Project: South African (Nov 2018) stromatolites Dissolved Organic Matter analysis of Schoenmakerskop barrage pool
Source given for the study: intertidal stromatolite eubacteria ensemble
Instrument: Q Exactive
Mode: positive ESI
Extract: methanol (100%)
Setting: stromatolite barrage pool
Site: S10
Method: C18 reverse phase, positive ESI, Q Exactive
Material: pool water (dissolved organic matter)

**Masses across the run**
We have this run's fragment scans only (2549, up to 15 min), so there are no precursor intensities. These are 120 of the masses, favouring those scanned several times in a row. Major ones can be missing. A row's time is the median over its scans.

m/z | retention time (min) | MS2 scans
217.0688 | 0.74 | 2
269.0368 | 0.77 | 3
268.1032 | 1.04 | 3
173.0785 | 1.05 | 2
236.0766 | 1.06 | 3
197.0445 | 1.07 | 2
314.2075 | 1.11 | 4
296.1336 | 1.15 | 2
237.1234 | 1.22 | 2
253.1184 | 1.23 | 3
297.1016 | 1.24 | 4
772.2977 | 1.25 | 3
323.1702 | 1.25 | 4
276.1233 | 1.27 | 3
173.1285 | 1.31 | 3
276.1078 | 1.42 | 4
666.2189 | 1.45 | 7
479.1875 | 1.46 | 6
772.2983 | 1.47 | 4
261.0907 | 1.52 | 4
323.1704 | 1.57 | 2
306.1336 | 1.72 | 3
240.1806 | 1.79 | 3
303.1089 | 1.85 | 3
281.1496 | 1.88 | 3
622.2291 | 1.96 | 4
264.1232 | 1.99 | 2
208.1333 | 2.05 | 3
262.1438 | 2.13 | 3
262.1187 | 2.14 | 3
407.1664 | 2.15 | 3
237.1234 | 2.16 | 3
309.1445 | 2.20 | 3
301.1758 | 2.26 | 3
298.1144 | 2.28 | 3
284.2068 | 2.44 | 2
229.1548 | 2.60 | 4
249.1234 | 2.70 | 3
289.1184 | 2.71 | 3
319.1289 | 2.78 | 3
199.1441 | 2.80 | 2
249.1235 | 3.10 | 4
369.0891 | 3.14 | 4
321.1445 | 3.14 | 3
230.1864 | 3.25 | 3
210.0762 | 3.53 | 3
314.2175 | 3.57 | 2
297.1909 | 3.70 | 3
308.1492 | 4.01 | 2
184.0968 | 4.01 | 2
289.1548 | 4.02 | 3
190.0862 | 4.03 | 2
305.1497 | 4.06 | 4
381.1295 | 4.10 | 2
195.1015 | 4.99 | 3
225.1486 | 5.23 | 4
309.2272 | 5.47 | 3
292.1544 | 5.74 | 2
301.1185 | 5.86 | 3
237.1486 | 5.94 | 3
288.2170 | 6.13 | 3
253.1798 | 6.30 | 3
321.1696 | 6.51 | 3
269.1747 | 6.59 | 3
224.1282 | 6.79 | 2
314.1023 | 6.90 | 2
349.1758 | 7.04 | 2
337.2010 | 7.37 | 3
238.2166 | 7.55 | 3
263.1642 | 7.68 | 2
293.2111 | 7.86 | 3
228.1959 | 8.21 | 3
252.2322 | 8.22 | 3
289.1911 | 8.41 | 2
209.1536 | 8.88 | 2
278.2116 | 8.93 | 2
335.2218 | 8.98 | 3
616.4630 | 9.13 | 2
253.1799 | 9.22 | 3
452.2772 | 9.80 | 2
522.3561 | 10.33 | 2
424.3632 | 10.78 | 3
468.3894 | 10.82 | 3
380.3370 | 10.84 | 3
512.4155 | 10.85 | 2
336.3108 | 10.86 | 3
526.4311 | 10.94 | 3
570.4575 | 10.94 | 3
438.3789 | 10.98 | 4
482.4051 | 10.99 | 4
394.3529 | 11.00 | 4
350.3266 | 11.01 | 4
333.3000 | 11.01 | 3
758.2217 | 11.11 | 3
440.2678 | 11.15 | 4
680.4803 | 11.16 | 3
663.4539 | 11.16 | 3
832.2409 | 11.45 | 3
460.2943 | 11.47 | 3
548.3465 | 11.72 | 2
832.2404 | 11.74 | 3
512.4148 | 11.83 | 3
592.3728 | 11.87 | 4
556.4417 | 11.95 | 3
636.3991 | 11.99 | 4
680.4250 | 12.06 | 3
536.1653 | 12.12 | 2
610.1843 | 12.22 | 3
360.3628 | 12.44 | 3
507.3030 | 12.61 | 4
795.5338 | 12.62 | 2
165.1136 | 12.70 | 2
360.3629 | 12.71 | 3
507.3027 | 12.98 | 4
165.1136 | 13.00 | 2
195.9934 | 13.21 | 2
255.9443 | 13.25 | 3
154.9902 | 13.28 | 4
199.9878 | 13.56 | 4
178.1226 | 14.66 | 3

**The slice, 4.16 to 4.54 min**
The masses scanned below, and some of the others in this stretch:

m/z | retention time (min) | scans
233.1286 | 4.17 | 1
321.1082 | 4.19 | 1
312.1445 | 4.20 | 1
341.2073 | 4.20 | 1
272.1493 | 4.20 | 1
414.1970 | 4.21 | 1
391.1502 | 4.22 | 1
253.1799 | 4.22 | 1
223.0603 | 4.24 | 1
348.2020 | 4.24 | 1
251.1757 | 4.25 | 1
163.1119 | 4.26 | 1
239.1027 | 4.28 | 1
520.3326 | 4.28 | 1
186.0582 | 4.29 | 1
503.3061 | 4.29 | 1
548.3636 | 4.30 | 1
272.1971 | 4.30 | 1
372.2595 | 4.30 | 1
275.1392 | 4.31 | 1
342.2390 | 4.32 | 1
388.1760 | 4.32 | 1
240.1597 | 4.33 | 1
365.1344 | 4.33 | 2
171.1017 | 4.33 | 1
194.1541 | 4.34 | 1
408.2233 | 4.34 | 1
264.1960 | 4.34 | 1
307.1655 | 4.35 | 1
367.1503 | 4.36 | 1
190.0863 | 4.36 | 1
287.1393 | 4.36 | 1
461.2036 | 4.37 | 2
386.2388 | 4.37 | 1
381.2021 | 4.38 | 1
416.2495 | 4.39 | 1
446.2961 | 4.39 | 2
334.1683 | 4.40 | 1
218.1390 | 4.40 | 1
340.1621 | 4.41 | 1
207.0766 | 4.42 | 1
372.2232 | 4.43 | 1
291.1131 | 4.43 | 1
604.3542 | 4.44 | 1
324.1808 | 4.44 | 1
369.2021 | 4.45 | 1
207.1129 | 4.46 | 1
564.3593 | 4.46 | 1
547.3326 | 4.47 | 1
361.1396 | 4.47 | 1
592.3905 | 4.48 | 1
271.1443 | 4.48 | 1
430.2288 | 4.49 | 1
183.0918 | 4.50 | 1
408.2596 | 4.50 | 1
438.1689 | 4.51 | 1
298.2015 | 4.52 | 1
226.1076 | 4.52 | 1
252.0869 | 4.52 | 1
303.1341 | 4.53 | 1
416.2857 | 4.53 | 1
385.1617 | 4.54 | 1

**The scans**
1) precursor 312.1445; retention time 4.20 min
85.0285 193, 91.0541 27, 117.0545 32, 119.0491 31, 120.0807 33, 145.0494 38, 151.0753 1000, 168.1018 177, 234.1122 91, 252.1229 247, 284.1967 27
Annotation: Composition C15H22NO6+; not identified further. Confidence 1.00. Class: Phenols.
Fragment ions: 85.0285 C4H5O2+ | 151.0753 C9H11O2+ | 168.1018 C9H14NO2+ | 234.1122 C13H16NO3+ loss of C2H6O3 | 252.1229 C13H18NO4+ loss of C2H4O2

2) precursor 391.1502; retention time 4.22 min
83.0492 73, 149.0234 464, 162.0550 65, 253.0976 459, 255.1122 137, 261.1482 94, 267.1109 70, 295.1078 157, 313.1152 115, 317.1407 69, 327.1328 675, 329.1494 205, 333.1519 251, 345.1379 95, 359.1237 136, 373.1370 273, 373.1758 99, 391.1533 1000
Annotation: Neutral losses: CH4O to 359.1237, CH2O2 + H2O to 327.1328. Fragments with one fitting formula: 83.0492 C5H7O+. No formula scored well. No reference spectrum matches.

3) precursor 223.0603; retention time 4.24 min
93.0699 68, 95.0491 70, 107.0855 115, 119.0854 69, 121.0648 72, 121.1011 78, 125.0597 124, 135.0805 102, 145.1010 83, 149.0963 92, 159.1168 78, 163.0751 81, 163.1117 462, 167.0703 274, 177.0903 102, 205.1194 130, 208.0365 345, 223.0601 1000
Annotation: Ion C11H11O5+, likely [M+H]+ of C11H10O5; structure open. Confidence 0.96.
Fragment ions: 93.0699 C7H9+ | 95.0491 C6H7O+ | 107.0855 C8H11+ | 121.0648 C8H9O+ | 125.0597 C7H9O2+ loss of C4H2O3 | 135.0805 C9H11O+ loss of C2O4 | 167.0703 C9H11O3+ loss of C2O2 | 208.0365 C10H8O5+• | 223.0601 precursor

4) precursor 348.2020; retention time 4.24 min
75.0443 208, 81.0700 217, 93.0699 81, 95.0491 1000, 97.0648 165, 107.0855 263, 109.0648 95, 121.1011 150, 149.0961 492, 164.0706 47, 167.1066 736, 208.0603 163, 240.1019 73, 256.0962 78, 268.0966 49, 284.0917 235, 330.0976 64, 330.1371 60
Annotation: Ion C16H30NO7+, likely [M+NH4]+ of C16H26O7; structure open. Confidence 0.99.
Fragment ions: 75.0443 C3H7O2+ | 81.0700 C6H9+ | 93.0699 C7H9+ | 95.0491 C6H7O+ | 97.0648 C6H9O+ | 107.0855 C8H11+ | 109.0648 C7H9O+ | 149.0961 C10H13O+ | 164.0706 C9H10NO2+ | 167.1066 C10H15O2+

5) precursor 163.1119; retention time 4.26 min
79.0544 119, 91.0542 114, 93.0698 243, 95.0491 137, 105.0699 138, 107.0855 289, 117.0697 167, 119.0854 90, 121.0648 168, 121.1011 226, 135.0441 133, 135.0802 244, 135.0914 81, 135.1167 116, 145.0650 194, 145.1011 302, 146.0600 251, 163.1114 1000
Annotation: Composition C11H15O+; not identified further. Confidence 1.00.
Fragment ions: 79.0544 C6H7+ loss of C5H8O | 91.0542 C7H7+ loss of C4H8O | 93.0698 C7H9+ loss of C4H6O | 95.0491 C6H7O+ loss of C5H8 | 105.0699 C8H9+ loss of C3H6O | 107.0855 C8H11+ loss of C3H4O | 117.0697 C9H9+ loss of C2H6O | 119.0854 C9H11+ loss of C2H4O | 121.0648 C8H9O+ loss of C3H6 | 135.0802 C9H11O+ loss of C2H4 | 135.1167 C10H15+ loss of CO | 145.1011 C11H13+ loss of H2O | 163.1114 precursor

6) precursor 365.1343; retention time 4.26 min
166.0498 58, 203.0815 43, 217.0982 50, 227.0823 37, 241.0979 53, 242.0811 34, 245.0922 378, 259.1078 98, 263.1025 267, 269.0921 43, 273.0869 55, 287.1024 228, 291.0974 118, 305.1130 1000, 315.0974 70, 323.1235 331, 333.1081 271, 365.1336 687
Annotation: Ion C17H21N2O7+, likely [M+H]+ of C17H20N2O7; structure open. Confidence 0.86.
Fragment ions: 166.0498 C8H8NO3+ | 203.0815 C11H11N2O2+ | 241.0979 C14H13N2O2+ | 245.0922 C13H13N2O3+ | 259.1078 C14H15N2O3+ | 263.1025 C13H15N2O4+ | 269.0921 C15H13N2O3+ | 273.0869 C14H13N2O4+ loss of C3H8O3 | 287.1024 C15H15N2O4+ loss of C2H6O3 | 291.0974 C14H15N2O5+ loss of C3H6O2 | 305.1130 C15H17N2O5+ loss of C2H4O2 | 315.0974 C16H15N2O5+ | 323.1235 C15H19N2O6+ loss of C2H2O | 333.1081 C16H17N2O6+ loss of CH4O | 365.1336 precursor

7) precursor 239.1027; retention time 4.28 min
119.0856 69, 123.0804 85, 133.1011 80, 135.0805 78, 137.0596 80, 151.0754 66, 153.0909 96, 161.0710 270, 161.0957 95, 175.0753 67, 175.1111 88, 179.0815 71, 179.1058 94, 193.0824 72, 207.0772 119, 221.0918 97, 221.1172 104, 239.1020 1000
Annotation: Ion C11H15N2O4+, likely [M+H]+ of C11H14N2O4; structure open. Confidence 0.84.
Fragment ions: 119.0856 C9H11+ | 123.0804 C8H11O+ | 133.1011 C10H13+ | 135.0805 C9H11O+ | 137.0596 C8H9O2+ | 151.0754 C9H11O2+ loss of C2H4N2O2 | 153.0909 C9H13O2+ loss of C2H2N2O2 | 161.0710 C9H9N2O+ loss of C2H6O3 | 179.0815 C9H11N2O2+ loss of C2H4O2 | 207.0772 C10H11N2O3+ loss of CH4O | 221.0918 C11H13N2O3+ loss of H2O | 239.1020 precursor

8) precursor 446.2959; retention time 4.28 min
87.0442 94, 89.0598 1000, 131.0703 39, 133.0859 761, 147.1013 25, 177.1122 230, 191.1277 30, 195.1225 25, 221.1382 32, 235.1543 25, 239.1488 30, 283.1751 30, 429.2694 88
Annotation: Ion C19H44NO10+, likely [M+NH4]+ of C19H40O10; structure open. Confidence 0.99. Class: Organooxygen compounds.
Fragment ions: 87.0442 C4H7O2+ | 89.0598 C4H9O2+ | 133.0859 C6H13O3+ | 177.1122 C8H17O4+ | 429.2694 C19H41O10+ loss of NH3
Structure candidates for C19H40O10 [M+NH4]+, most likely first: CC(O)COCCOCCOCCOCCOCCOCCOCCOCCO (0.27) | CC(CO)OCCOCCOCCOCCOCCOCCOCCOCCO (in silico) (0.09) | nonaethylene glycol monomethyl ether, COCCOCCOCCOCCOCCOCCOCCOCCOCCO (0.07) | OCCCOCCOCCOCCOCCOCCOCCOCCOCCO (in silico) (0.04) | other (0.53)

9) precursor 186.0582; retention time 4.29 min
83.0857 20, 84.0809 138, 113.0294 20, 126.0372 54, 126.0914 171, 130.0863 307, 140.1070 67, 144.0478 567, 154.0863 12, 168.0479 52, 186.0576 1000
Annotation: Ion C8H12NO2S+, likely [M+H]+ of C8H11NO2S; structure open. Confidence 0.81.
Fragment ions: 84.0809 C5H10N+ | 126.0372 C6H8NS+ loss of C2H4O2 | 126.0914 C7H12NO+ loss of COS | 144.0478 C6H10NOS+ loss of C2H2O | 168.0479 C8H10NOS+ loss of H2O | 186.0576 precursor
Structure candidates for C8H11NO2S [M+H]+, most likely first: CC(=O)OCCc1scnc1C (0.19) | 1-[5-(2-hydroxyethyl)-4-methyl-1,3-thiazol-2-yl]ethanone, CC(=O)c1nc(C)c(CCO)s1 (0.03) | other (0.78)

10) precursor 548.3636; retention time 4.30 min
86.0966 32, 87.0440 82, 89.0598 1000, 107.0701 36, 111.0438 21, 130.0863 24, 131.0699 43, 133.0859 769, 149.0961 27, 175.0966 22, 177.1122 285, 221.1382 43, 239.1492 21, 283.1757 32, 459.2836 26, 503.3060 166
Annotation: Ion C24H54NO12+, likely [M+NH4]+ of C24H50O12; structure open. Confidence 0.93. Class: Organooxygen compounds.
Fragment ions: 87.0440 C4H7O2+ | 89.0598 C4H9O2+ | 131.0699 C6H11O3+ | 133.0859 C6H13O3+ | 177.1122 C8H17O4+ | 221.1382 C10H21O5+ | 503.3060 C22H47O12+ loss of C2H7N
Structure candidates for C24H50O12 [M+NH4]+, most likely first: CCOCCOCCOCCOCCOCCOCCOCCOCCOCCOCCOCCO (in silico) (0.13) | other (0.87)

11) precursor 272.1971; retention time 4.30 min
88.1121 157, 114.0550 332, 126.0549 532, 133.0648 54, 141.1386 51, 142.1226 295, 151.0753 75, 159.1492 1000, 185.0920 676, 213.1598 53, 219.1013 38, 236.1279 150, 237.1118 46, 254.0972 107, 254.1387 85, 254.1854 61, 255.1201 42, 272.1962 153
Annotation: Ion C13H26N3O3+, likely [M+H]+ of C13H25N3O3; structure open. Confidence 0.75.
Fragment ions: 88.1121 C5H14N+ | 114.0550 C5H8NO2+ | 126.0549 C6H8NO2+ | 133.0648 C9H9O+ | 141.1386 C8H17N2+ | 142.1226 C8H16NO+ | 159.1492 C8H19N2O+ | 185.0920 C8H13N2O3+ loss of C5H13N | 213.1598 C11H21N2O2+ loss of C2H5NO | 254.1854 C13H24N3O2+ loss of H2O | 272.1962 precursor

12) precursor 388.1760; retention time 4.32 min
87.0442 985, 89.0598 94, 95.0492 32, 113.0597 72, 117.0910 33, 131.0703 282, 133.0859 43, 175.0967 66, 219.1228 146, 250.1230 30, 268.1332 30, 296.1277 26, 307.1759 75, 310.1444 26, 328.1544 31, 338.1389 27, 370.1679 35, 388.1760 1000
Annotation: Composition C21H26NO6+; not identified further. Confidence 0.96.
Fragment ions: 87.0442 C4H7O2+ | 113.0597 C6H9O2+ | 131.0703 C6H11O3+ | 175.0967 C8H15O4+ | 219.1228 C10H19O5+ | 388.1760 precursor

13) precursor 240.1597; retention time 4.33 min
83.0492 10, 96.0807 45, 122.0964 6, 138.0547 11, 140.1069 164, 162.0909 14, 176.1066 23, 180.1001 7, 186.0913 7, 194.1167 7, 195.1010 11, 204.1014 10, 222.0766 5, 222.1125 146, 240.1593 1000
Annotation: Ion C13H22NO3+, likely [M+H]+ of C13H21NO3; structure open. Confidence 0.96.
Fragment ions: 83.0492 C5H7O+ | 96.0807 C6H10N+ | 138.0547 C7H8NO2+ | 140.1069 C8H14NO+ | 162.0909 C10H12NO+ | 176.1066 C11H14NO+ | 194.1167 C11H16NO2+ loss of C2H6O | 195.1010 C11H15O3+ loss of C2H7N | 240.1593 precursor

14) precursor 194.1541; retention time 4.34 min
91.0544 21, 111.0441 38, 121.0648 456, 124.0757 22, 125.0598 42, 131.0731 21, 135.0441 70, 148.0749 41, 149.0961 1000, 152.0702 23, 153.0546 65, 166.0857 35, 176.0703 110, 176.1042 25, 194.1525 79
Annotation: Composition C12H20NO+; not identified further. Confidence 1.00.
Fragment ions: 121.0648 C8H9O+ loss of C4H11N | 149.0961 C10H13O+ loss of C2H7N | 194.1525 precursor

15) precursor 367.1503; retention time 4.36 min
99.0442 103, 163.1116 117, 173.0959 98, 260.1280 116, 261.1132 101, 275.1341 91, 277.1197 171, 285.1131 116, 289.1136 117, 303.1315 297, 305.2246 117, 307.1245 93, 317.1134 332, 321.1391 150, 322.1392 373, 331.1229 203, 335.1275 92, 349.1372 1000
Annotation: Tentative composition C17H23N2O7+. This spectrum alone may not be enough to confirm it.

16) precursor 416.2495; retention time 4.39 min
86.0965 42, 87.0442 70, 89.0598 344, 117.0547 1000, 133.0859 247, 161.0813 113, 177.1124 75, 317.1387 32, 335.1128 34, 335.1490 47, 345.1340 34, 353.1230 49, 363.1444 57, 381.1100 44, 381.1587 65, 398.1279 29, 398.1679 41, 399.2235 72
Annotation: Tentatively COC(=O)COCCOCCOCCOCCOCCOCCOCCO or a related isomer (C17H34O10, [M+NH4]+). Confidence 0.52. Class: Carboxylic acids and derivatives.
Fragment ions: 87.0442 C4H7O2+ | 89.0598 C4H9O2+ | 117.0547 C5H9O3+ | 133.0859 C6H13O3+ | 161.0813 C7H13O4+ | 177.1124 C8H17O4+ | 399.2235 C17H35O10+ loss of NH3
Structure candidates for C17H34O10 [M+NH4]+, most likely first: COC(=O)COCCOCCOCCOCCOCCOCCOCCO (0.38) | other (0.62)

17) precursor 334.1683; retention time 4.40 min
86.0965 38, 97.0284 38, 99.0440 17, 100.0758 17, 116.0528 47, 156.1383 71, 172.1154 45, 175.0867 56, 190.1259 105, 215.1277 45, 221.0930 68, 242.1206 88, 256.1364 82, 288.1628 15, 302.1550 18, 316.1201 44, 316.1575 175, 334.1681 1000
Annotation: Tentative composition C15H28NO5S+. This spectrum alone may not be enough to confirm it. Confidence 0.76.
Fragment ions: 86.0965 C5H12N+ | 97.0284 C5H5O2+ | 99.0440 C5H7O2+ | 100.0758 C5H10NO+ | 116.0528 C5H10NS+ | 156.1383 C9H18NO+ | 172.1154 C9H18NS+ | 190.1259 C9H20NOS+ | 215.1277 C11H19O4+ | 242.1206 C12H20NO2S+ loss of C3H8O3 | 256.1364 C13H22NO2S+ loss of C2H6O3 | 288.1628 C14H26NO3S+ loss of CH2O2 | 316.1575 C15H26NO4S+ loss of H2O | 334.1681 precursor
Structure candidates for C15H27NO5S [M+H]+, most likely first: CSCCC(NC(=O)CCCCCCCCC(=O)O)C(=O)O (in silico) (0.12) | other (0.88)

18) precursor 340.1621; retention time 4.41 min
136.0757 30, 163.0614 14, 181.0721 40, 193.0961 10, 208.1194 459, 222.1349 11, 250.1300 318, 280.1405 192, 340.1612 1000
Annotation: Neutral losses: C2H4O2 to 280.1405, C5H8O4 to 208.1194. Fragments with one fitting formula: 136.0757 C8H10NO+. No formula scored well. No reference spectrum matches.

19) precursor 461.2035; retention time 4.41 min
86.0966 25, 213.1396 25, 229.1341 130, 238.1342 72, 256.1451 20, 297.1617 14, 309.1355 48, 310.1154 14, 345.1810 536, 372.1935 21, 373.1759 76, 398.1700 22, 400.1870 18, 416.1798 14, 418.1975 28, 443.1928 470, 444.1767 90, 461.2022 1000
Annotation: Ion C22H29N4O7+, likely [M+H]+ of C22H28N4O7; structure open. Confidence 0.85. Class: Pteridines and derivatives.
Fragment ions: 86.0966 C5H12N+ | 229.1341 C14H17N2O+ | 238.1342 C15H16N3+ | 345.1810 C19H25N2O4+ | 373.1759 C20H25N2O5+ loss of C2H4N2O2 | 398.1700 C21H24N3O5+ loss of CH5NO2 | 418.1975 C21H28N3O6+ loss of HNCO | 443.1928 C22H27N4O6+ loss of H2O | 444.1767 C22H26N3O7+ loss of NH3 | 461.2022 precursor

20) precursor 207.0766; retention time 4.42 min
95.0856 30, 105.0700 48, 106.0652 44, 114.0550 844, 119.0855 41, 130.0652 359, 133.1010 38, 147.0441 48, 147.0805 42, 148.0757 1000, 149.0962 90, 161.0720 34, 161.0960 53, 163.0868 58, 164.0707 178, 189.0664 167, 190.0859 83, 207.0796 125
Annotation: Composition C10H11N2O3+; not identified further. Confidence 0.99.
Fragment ions: 105.0700 C8H9+ | 106.0652 C7H8N+ | 114.0550 C5H8NO2+ loss of C5H3NO | 119.0855 C9H11+ loss of CN2O3 | 130.0652 C9H8N+ loss of CH3NO3 | 147.0441 C9H7O2+ loss of CH4N2O | 148.0757 C9H10NO+ loss of CHNO2 | 163.0868 C9H11N2O+ loss of CO2 | 164.0707 C9H10NO2+ loss of HNCO | 189.0664 C10H9N2O2+ loss of H2O

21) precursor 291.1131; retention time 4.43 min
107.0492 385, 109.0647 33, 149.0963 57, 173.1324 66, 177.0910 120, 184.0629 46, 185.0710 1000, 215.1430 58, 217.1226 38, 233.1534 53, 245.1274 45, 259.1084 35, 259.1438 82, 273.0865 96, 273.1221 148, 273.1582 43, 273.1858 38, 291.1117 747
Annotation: Tentative composition C18H15N2O2+. This spectrum alone may not be enough to confirm it. Confidence 0.62.
Fragment ions: 107.0492 C7H7O+ | 185.0710 C11H9N2O+ | 291.1117 precursor

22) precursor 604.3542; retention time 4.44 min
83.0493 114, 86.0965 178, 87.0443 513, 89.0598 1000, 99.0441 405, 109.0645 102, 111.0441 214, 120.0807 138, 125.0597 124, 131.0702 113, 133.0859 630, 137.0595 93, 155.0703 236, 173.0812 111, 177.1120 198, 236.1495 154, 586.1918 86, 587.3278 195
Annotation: Ion C26H54NO14+, likely [M+NH4]+ of C26H50O14; structure open. Confidence 0.93.
Fragment ions: 83.0493 C5H7O+ | 87.0443 C4H7O2+ | 89.0598 C4H9O2+ | 99.0441 C5H7O2+ | 109.0645 C7H9O+ | 111.0441 C6H7O2+ | 125.0597 C7H9O2+ | 131.0702 C6H11O3+ | 133.0859 C6H13O3+ | 137.0595 C8H9O2+ | 155.0703 C8H11O3+ | 173.0812 C8H13O4+ | 177.1120 C8H17O4+ | 236.1495 C10H22NO5+ | 587.3278 C26H51O14+ loss of NH3

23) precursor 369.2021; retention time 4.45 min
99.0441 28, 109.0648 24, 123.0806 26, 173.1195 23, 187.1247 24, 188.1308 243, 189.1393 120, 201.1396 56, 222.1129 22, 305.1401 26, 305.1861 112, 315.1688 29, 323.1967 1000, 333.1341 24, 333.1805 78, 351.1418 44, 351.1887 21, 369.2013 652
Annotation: Ion C18H29N2O6+, likely [M+H]+ of C18H28N2O6; structure open. Confidence 0.97.
Fragment ions: 188.1308 C12H16N2+• | 189.1393 C12H17N2+ | 305.1861 C17H25N2O3+ loss of CH2O2 + H2O | 323.1967 C17H27N2O4+ loss of CH2O2 | 333.1805 C18H25N2O4+ loss of 2 H2O | 369.2013 precursor

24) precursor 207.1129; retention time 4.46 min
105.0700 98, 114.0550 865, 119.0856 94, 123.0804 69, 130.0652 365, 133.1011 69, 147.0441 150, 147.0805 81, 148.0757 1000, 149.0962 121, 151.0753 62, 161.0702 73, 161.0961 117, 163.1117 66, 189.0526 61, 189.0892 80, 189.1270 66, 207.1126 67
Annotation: Tentatively N-Acetylkynuramine, CC(=O)NCCC(=O)c1ccccc1N (C11H14N2O2, [M+H]+). Confidence 0.59.
Fragment ions: 105.0700 C8H9+ | 114.0550 C5H8NO2+ loss of C6H7N | 119.0856 C9H11+ loss of C2H4N2O2 | 123.0804 C8H11O+ loss of C3H4N2O | 130.0652 C9H8N+ loss of C2H7NO2 | 133.1011 C10H13+ loss of CH2N2O2 | 147.0441 C9H7O2+ loss of C2H8N2 | 147.0805 C10H11O+ loss of CH4N2O | 148.0757 C9H10NO+ loss of C2H5NO | 149.0962 C10H13O+ loss of CH2N2O | 151.0753 C9H11O2+ loss of C2H4N2 | 161.0702 C9H9N2O+ loss of C2H6O | 207.1126 precursor
Structure candidates for C11H14N2O2 [M+H]+, most likely first: N-Acetylkynuramine, CC(=O)NCCC(=O)c1ccccc1N (0.59) | other (0.41)

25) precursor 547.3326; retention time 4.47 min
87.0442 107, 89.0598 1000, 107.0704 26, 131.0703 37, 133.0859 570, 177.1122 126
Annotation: Likely dodecaethylene glycol, OCCOCCOCCOCCOCCOCCOCCOCCOCCOCCOCCOCCO (C24H50O13, [M+H]+). Confidence 0.84. Class: Organooxygen compounds.
Fragment ions: 87.0442 C4H7O2+ | 89.0598 C4H9O2+ | 133.0859 C6H13O3+ | 177.1122 C8H17O4+
Structure candidates for C24H50O13 [M+H]+, most likely first: dodecaethylene glycol, OCCOCCOCCOCCOCCOCCOCCOCCOCCOCCOCCOCCO (0.84) | other (0.16)

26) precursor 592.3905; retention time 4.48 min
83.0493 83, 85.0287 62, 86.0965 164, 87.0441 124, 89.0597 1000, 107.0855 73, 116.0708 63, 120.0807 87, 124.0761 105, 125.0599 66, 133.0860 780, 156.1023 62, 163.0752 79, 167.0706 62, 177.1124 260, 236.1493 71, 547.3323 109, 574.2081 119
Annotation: Ion C26H58NO13+, likely [M+NH4]+ of C26H54O13; structure open. Confidence 0.86. Class: Organooxygen compounds. This scan alone may not settle the call.
Fragment ions: 83.0493 C5H7O+ | 85.0287 C4H5O2+ | 87.0441 C4H7O2+ | 89.0597 C4H9O2+ | 107.0855 C8H11+ | 125.0599 C7H9O2+ | 133.0860 C6H13O3+ | 156.1023 C8H14NO2+ | 163.0752 C10H11O2+ | 167.0706 C9H11O3+ | 177.1124 C8H17O4+ | 236.1493 C10H22NO5+ | 547.3323 C24H51O13+ loss of C2H7N
Structure candidates for C26H54O13 [M+NH4]+, most likely first: CCOCCOCCOCCOCCOCCOCCOCCOCCOCCOCCOCCOCCO (0.22) | other (0.78)

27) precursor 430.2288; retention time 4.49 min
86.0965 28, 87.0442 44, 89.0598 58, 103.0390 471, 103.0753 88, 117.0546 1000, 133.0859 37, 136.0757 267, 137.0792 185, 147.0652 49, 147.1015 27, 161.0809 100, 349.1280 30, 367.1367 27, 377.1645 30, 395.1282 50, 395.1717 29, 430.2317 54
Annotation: Composition C17H36NO11+; not identified further. Confidence 1.00. Class: Carboxylic acids and derivatives.
Fragment ions: 87.0442 C4H7O2+ | 89.0598 C4H9O2+ | 103.0390 C4H7O3+ | 103.0753 C5H11O2+ | 117.0546 C5H9O3+ | 147.0652 C6H11O4+ | 161.0809 C7H13O4+ | 430.2317 precursor

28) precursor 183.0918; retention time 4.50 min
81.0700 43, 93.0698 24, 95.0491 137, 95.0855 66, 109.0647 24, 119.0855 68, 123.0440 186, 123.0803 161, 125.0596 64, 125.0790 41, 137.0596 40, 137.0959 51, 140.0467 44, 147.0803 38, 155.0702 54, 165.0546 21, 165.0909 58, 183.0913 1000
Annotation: Fragments with one fitting formula: 119.0855 C9H11+, 95.0855 C7H11+, 93.0698 C7H9+, 81.0700 C6H9+. No formula scored well. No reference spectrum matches.

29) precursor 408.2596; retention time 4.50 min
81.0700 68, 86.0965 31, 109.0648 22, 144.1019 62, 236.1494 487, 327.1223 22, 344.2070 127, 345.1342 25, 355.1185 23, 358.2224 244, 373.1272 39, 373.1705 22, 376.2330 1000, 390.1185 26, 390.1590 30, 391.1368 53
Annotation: Tentative composition C19H38NO8+. Confidence 0.69.
Fragment ions: 81.0700 C6H9+ | 144.1019 C7H14NO2+ | 236.1494 C10H22NO5+ | 344.2070 C17H30NO6+ | 358.2224 C18H32NO6+ | 376.2330 C18H34NO7+ loss of CH4O

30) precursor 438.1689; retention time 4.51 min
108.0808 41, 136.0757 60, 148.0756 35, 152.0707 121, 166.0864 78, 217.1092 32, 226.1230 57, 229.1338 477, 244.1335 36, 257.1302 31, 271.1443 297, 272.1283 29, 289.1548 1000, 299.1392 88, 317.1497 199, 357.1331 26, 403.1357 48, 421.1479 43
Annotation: Fragments with one fitting formula: 166.0864 C9H12NO2+, 152.0707 C8H10NO2+, 136.0757 C8H10NO+. Ranked ion formulas (unconfirmed): C20H28N3O6S+, score 0.11. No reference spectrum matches.

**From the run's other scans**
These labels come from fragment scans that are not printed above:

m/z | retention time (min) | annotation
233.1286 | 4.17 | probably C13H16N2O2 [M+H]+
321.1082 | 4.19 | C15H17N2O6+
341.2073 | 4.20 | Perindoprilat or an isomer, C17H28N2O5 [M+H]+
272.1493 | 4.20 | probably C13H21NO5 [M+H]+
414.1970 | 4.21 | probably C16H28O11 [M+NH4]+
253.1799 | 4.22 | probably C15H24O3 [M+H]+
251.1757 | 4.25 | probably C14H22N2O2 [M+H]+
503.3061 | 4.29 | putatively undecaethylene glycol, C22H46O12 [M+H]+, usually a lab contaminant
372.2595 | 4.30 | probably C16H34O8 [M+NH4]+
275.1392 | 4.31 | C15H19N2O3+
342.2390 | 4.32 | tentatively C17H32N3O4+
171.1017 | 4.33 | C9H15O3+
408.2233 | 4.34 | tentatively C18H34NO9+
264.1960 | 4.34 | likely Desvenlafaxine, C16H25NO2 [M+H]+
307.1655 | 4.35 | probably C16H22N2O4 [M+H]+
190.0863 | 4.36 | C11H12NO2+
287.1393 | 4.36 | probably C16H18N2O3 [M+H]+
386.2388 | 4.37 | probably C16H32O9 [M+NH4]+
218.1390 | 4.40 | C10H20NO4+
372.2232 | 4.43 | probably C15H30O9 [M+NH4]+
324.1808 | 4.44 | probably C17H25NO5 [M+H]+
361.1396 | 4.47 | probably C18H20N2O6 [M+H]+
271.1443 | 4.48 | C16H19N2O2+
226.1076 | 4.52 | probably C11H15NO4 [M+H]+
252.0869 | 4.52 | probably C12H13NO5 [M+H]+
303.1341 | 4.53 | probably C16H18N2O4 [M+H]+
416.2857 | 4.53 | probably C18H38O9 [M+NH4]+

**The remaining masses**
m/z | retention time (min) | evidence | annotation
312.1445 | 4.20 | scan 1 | C15H22NO6+
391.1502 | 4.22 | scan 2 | not assigned
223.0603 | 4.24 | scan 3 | probably C11H10O5 [M+H]+
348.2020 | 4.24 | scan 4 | probably C16H26O7 [M+NH4]+
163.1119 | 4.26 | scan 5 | C11H15O+
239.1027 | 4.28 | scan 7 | probably C11H14N2O4 [M+H]+
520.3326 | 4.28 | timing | probably [M+NH4]+ of the molecule that gives 503.3061 (putatively undecaethylene glycol), usually a lab contaminant
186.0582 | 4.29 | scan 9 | probably C8H11NO2S [M+H]+
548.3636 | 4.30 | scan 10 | probably C24H50O12 [M+NH4]+, in a PEG-type series, so probably a contaminant
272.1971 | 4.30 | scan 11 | probably C13H25N3O3 [M+H]+
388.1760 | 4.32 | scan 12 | C21H26NO6+
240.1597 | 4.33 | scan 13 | probably C13H21NO3 [M+H]+
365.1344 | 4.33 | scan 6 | probably C17H20N2O7 [M+H]+
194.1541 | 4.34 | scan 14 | C12H20NO+
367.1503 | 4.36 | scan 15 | tentatively C17H23N2O7+
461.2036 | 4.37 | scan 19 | probably C22H28N4O7 [M+H]+
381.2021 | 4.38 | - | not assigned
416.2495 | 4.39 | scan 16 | tentatively COC(=O)COCCOCCOCCOCCOCCOCCOCCO or an isomer, C17H34O10 [M+NH4]+, usually a lab contaminant
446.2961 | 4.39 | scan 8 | probably C19H40O10 [M+NH4]+, in a PEG-type series, so probably a contaminant
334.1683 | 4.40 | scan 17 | tentatively C15H28NO5S+
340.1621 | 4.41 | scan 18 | not assigned
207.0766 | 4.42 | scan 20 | C10H11N2O3+
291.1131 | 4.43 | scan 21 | tentatively C18H15N2O2+
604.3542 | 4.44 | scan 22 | probably C26H50O14 [M+NH4]+
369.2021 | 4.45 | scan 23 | probably C18H28N2O6 [M+H]+
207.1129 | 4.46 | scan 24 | tentatively N-Acetylkynuramine, C11H14N2O2 [M+H]+
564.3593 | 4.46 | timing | probably [M+NH4]+ of the molecule that gives 547.3326 (likely dodecaethylene glycol), usually a lab contaminant
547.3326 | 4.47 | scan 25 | likely dodecaethylene glycol, C24H50O13 [M+H]+, usually a lab contaminant
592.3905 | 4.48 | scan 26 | probably C26H54O13 [M+NH4]+, in a PEG-type series, so probably a contaminant
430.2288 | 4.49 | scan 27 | C17H36NO11+
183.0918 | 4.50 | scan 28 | not assigned
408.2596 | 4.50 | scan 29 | tentatively C19H38NO8+
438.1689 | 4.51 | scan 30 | not assigned
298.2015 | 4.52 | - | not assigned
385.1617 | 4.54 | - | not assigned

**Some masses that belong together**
- At 4.29 min, 2 masses probably come from one molecule, putatively undecaethylene glycol (C22H46O12), usually a lab contaminant: 503.3061 [M+H]+ and 520.3326 [M+NH4]+.
- At 4.47 min, 2 masses probably come from one molecule, likely dodecaethylene glycol (C24H50O13), usually a lab contaminant: 547.3326 [M+H]+ and 564.3593 [M+NH4]+.